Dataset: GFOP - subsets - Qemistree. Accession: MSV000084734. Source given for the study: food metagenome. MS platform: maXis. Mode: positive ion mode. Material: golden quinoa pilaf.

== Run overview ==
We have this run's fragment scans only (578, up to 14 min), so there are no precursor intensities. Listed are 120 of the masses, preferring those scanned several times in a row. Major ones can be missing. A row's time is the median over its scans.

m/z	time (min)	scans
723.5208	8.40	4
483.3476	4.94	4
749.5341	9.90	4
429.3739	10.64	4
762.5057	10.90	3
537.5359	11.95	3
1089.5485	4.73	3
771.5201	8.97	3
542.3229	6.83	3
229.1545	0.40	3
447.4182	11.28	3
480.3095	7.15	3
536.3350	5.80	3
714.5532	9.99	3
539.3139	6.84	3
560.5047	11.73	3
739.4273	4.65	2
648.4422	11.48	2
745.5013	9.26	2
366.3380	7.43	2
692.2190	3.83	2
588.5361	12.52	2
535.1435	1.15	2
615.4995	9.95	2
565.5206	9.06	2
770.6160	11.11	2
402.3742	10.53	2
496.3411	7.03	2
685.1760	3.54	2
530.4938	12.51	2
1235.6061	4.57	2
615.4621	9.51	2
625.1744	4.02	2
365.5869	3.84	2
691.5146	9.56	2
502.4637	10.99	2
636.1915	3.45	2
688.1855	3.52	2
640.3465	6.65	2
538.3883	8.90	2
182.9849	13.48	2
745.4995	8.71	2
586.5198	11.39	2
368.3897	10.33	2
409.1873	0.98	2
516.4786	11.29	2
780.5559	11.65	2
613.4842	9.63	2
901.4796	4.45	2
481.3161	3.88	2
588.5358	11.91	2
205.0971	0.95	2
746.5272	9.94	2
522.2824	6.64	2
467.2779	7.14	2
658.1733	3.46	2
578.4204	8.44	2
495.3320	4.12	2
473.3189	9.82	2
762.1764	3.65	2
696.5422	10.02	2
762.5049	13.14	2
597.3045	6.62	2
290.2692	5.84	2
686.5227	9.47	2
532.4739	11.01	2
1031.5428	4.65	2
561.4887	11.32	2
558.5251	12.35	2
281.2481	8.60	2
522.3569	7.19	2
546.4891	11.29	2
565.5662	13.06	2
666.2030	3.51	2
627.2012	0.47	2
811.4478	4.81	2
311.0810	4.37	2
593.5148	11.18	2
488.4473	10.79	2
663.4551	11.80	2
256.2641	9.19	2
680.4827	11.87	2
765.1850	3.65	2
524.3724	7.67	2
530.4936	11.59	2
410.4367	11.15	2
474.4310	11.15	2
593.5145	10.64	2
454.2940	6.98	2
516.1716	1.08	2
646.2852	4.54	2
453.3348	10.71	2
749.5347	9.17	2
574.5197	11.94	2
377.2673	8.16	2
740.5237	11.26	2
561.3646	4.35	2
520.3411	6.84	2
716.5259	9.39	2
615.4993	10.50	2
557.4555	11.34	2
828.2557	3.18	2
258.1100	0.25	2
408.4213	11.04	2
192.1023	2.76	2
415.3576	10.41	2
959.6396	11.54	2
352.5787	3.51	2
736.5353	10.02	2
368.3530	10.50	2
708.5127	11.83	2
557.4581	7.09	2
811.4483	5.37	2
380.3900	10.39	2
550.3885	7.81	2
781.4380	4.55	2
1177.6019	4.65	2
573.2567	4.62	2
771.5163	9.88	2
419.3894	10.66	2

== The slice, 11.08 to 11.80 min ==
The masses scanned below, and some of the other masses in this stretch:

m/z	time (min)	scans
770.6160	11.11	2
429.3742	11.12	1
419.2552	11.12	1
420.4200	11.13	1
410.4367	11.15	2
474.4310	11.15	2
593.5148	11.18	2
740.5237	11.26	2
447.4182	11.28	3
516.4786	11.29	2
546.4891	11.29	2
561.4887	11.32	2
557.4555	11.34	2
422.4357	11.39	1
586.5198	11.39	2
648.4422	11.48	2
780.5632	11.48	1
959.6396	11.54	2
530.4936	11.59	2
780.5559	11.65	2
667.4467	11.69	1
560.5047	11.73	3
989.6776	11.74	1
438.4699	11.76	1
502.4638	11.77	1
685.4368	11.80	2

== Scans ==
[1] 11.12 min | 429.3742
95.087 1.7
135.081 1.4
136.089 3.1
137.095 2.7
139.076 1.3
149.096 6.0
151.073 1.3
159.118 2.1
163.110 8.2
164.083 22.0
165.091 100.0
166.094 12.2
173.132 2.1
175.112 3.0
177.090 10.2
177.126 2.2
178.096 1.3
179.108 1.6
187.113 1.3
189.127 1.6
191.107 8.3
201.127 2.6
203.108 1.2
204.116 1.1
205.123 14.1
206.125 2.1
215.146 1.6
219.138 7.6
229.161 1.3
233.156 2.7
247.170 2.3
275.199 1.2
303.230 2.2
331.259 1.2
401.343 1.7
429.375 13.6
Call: C29H49O2+; most likely C29H48O2 as [M+H]+. No structure assigned.
Assigned peaks: m/z 149.096 C10H13O+; m/z 164.083 C10H12O2+•; m/z 165.091 C10H13O2+; m/z 177.090 C11H13O2+; m/z 191.107 C12H15O2+; m/z 205.123 C13H17O2+; m/z 219.138 C14H19O2+; m/z 429.375 C29H49O2+ precursor

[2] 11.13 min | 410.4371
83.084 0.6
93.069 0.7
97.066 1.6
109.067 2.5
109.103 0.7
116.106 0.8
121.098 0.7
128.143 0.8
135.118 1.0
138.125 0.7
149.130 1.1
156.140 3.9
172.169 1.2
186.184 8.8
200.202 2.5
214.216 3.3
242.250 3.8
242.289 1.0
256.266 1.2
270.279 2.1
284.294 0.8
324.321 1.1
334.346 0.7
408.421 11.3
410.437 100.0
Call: Ion formula probably C27H56NO+. A better scan would help confirm this.

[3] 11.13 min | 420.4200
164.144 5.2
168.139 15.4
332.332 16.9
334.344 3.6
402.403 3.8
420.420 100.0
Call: Ion formula probably C28H54NO+.
Possible structures for C28H53NO [M+H]+ (probability): 0.11 4,4-dimethyl-2-[(E)-tricos-14-enyl]-5H-1,3-oxazole, CCCCCCCCC=CCCCCCCCCCCCCCC1=NC(C)(C)CO1; 0.89 something else
Assigned peaks: m/z 164.144 C11H18N+; m/z 168.139 C10H18NO+; m/z 332.332 C23H42N+; m/z 420.420 C28H54NO+ precursor

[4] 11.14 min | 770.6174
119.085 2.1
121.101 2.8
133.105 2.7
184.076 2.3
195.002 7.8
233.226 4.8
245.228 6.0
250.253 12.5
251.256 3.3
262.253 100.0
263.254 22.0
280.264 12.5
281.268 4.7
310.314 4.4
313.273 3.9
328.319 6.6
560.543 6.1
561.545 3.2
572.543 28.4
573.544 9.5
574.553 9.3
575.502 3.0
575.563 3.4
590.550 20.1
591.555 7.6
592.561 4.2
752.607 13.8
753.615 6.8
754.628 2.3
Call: [M+H]+ of HexCer 38:2;O3, C44H83NO9.
Assigned peaks: m/z 233.226 C17H29+; m/z 245.228 C18H29+; m/z 250.253 C17H32N+; m/z 262.253 C18H32N+; m/z 280.264 C18H34NO+; m/z 560.543 C37H70NO2+; m/z 572.543 C38H70NO2+; m/z 590.550 C38H72NO3+; m/z 752.607 C44H82NO8+

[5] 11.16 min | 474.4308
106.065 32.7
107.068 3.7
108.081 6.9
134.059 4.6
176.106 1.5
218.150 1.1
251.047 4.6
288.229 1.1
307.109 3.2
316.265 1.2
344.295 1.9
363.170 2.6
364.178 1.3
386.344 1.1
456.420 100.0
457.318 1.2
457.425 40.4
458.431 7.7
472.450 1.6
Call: C31H56NO2+; most likely C31H55NO2 as [M+H]+. No structure assigned.
Assigned peaks: m/z 106.065 C7H8N+; m/z 108.081 C7H10N+; m/z 134.059 C8H8NO+; m/z 456.420 C31H54NO+

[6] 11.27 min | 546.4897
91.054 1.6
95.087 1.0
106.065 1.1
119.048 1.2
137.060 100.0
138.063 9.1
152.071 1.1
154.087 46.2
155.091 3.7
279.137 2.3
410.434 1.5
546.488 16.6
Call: [M+H]+ of C35H63NO3; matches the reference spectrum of CCCCCCCCCCCCCCCCCCCCCCCCCCC(=O)NCCc1ccc(O)c(O)c1. The spectrum does not place double bonds or branches.
Assigned peaks: m/z 91.054 C7H7+; m/z 137.060 C8H9O2+; m/z 152.071 C8H10NO2+; m/z 154.087 C8H12NO2+; m/z 410.434 C27H56NO+; m/z 546.488 C35H64NO3+ precursor

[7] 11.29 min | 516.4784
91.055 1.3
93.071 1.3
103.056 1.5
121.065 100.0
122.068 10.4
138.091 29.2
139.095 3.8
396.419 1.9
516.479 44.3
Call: [M+H]+ of C34H61NO2; a weak lead is N-[2-(4-hydroxyphenyl)ethyl]hexacosanamide, CCCCCCCCCCCCCCCCCCCCCCCCCC(=O)NCCc1ccc(O)cc1 or something close to it. Likely class: Phenols.
Assigned peaks: m/z 121.065 C8H9O+; m/z 138.091 C8H12NO+; m/z 516.479 C34H62NO2+ precursor

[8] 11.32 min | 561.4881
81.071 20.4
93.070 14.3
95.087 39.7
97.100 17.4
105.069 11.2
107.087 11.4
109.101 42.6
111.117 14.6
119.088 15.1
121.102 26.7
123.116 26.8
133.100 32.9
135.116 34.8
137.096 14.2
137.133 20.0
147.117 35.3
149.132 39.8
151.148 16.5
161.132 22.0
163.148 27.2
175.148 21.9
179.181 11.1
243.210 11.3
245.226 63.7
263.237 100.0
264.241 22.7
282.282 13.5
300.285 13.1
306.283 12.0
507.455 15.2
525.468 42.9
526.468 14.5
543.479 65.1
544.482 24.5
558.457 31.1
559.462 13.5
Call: The ion is C36H65O4+.
Assigned peaks: m/z 93.070 C7H9+; m/z 97.100 C7H13+; m/z 105.069 C8H9+; m/z 109.101 C8H13+; m/z 111.117 C8H15+; m/z 121.102 C9H13+; m/z 123.116 C9H15+; m/z 135.116 C10H15+; m/z 137.096 C9H13O+; m/z 137.133 C10H17+; m/z 147.117 C11H15+; m/z 151.148 C11H19+; m/z 161.132 C12H17+; m/z 163.148 C12H19+; m/z 175.148 C13H19+; m/z 243.210 C18H27+; m/z 245.226 C18H29+; m/z 263.237 C18H31O+; m/z 507.455 C36H59O+; m/z 525.468 C36H61O2+; m/z 543.479 C36H63O3+

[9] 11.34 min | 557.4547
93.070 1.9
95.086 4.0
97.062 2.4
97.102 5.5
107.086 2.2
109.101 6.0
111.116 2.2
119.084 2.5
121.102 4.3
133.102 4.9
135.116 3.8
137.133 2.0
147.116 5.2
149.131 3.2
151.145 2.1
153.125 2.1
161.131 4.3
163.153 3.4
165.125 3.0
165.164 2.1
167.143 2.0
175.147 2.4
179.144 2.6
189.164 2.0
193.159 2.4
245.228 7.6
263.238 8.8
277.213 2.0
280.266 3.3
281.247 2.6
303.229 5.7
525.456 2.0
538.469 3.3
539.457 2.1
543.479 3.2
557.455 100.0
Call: Fragments with one fitting formula: 167.143 C11H19O+, 165.164 C12H21+, 147.116 C11H15+, 137.133 C10H17+, 135.116 C10H15+, 133.102 C10H13+, 121.102 C9H13+, 111.116 C8H15+, 109.101 C8H13+, 107.086 C8H11+, 97.102 C7H13+, 95.086 C7H11+, 93.070 C7H9+. Formula: undetermined. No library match.

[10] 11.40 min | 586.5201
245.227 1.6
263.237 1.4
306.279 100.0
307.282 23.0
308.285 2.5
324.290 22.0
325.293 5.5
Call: C38H68NO3+; most likely C38H67NO3 as [M+H]+. No structure assigned.
Possible structures for C38H67NO3 [M+H]+ (probability): 0.17 CCCCCC=CCC=CCCCCCCCC(=O)NCCOC(=O)CCCCCCCC=CCC=CCCCCC (in silico); 0.14 CCCCCC=CCC=CCCCCCCCC(=O)N(CCO)C(=O)CCCCCCCC=CCC=CCCCCC; 0.69 something else
Assigned peaks: m/z 306.279 C20H36NO+; m/z 324.290 C20H38NO2+

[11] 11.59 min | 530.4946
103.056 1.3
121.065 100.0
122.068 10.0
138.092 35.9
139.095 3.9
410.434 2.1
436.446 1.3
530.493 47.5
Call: [M+H]+ of C35H63NO2; a weak lead is N-[2-(4-hydroxyphenyl)ethyl]heptacosanamide, CCCCCCCCCCCCCCCCCCCCCCCCCCC(=O)NCCc1ccc(O)cc1 or something close to it.
Assigned peaks: m/z 121.065 C8H9O+; m/z 138.092 C8H12NO+; m/z 530.493 C35H64NO2+ precursor

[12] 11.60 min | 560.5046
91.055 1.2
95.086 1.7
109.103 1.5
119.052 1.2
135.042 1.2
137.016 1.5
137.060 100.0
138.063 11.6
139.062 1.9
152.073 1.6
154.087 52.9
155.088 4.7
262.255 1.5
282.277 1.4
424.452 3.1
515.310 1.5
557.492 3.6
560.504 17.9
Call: Level 2: C36H65NO3 | [M+H]+ | CCCCCCCCCCCCCCCCCCCCCCCCCCCC(=O)NCCc1ccc(O)c(O)c1 Branching and double-bond position are not determined by this spectrum.
Assigned peaks: m/z 95.086 C7H11+; m/z 137.060 C8H9O2+; m/z 154.087 C8H12NO2+; m/z 424.452 C28H58NO+; m/z 560.504 C36H66NO3+ precursor

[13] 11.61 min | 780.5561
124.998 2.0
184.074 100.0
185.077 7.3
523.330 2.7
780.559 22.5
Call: C44H79NO8P+; most likely C44H78NO8P as [M+H]+. No structure assigned.
Assigned peaks: m/z 184.074 C5H15NO4P+; m/z 780.559 C44H79NO8P+ precursor

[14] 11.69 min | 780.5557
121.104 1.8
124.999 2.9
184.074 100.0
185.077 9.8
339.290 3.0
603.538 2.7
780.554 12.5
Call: Level 3: PC 36:5 | C44H78NO8P | [M+H]+.
Assigned peaks: m/z 184.074 C5H15NO4P+; m/z 780.554 C44H79NO8P+ precursor

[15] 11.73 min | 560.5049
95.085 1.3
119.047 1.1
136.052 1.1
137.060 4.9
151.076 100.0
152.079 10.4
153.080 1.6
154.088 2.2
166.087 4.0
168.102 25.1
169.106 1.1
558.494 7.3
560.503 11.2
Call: C36H66NO3+; most likely C36H65NO3 as [M+H]+. No structure assigned.
Possible structures for C36H65NO3 [M+H]+ (probability): 0.16 CCCCCCCCCCCCCCCCCCCCCCCCCCC(=O)NCCc1ccc(O)c(OC)c1 (in silico); 0.03 CCCCCCCCCCCCCCCCCCCCCCCCCCCC(=O)NCCc1ccc(O)c(O)c1 (in silico); 0.81 something else
Assigned peaks: m/z 137.060 C8H9O2+; m/z 151.076 C9H11O2+; m/z 166.087 C9H12NO2+; m/z 168.102 C9H14NO2+; m/z 560.503 C36H66NO3+ precursor

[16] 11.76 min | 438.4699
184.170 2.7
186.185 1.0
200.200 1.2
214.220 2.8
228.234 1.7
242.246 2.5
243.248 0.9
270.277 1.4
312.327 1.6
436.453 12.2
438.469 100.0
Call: Ion formula probably C29H60NO+. A better scan would help confirm this.

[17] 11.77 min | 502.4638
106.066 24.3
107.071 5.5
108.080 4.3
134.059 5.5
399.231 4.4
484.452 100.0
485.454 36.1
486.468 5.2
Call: C33H60NO2+; most likely C33H59NO2 as [M+H]+. No structure assigned.
Assigned peaks: m/z 106.066 C7H8N+; m/z 108.080 C7H10N+; m/z 134.059 C8H8NO+; m/z 484.452 C33H58NO+

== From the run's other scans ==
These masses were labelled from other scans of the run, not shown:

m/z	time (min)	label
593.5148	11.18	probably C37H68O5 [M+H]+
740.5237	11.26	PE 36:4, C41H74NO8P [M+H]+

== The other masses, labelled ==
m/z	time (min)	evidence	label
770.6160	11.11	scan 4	HexCer 38:2;O3, C44H83NO9 [M+H]+
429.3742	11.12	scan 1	probably C29H48O2 [M+H]+
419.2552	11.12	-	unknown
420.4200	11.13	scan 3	tentatively C28H54NO+
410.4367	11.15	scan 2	tentatively C27H56NO+
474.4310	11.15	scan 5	probably C31H55NO2 [M+H]+
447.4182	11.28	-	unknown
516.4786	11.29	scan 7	tentatively N-[2-(4-hydroxyphenyl)ethyl]hexacosanamide or an isomer, C34H61NO2 [M+H]+
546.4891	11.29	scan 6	putatively CCCCCCCCCCCCCCCCCCCCCCCCCCC(=O)NCCc1ccc(O)c(O)c1 or an isomer, C35H63NO3 [M+H]+
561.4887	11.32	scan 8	C36H65O4+
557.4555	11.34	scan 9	unknown
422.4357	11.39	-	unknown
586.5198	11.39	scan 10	probably C38H67NO3 [M+H]+
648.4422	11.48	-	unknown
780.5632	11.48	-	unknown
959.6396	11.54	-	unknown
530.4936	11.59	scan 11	tentatively N-[2-(4-hydroxyphenyl)ethyl]heptacosanamide or an isomer, C35H63NO2 [M+H]+
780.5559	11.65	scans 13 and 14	PC 36:5, C44H78NO8P [M+H]+
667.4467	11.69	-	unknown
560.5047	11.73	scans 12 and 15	putatively CCCCCCCCCCCCCCCCCCCCCCCCCCCC(=O)NCCc1ccc(O)c(O)c1 or an isomer, C36H65NO3 [M+H]+
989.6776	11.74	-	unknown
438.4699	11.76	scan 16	tentatively C29H60NO+
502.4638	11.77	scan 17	probably C33H59NO2 [M+H]+
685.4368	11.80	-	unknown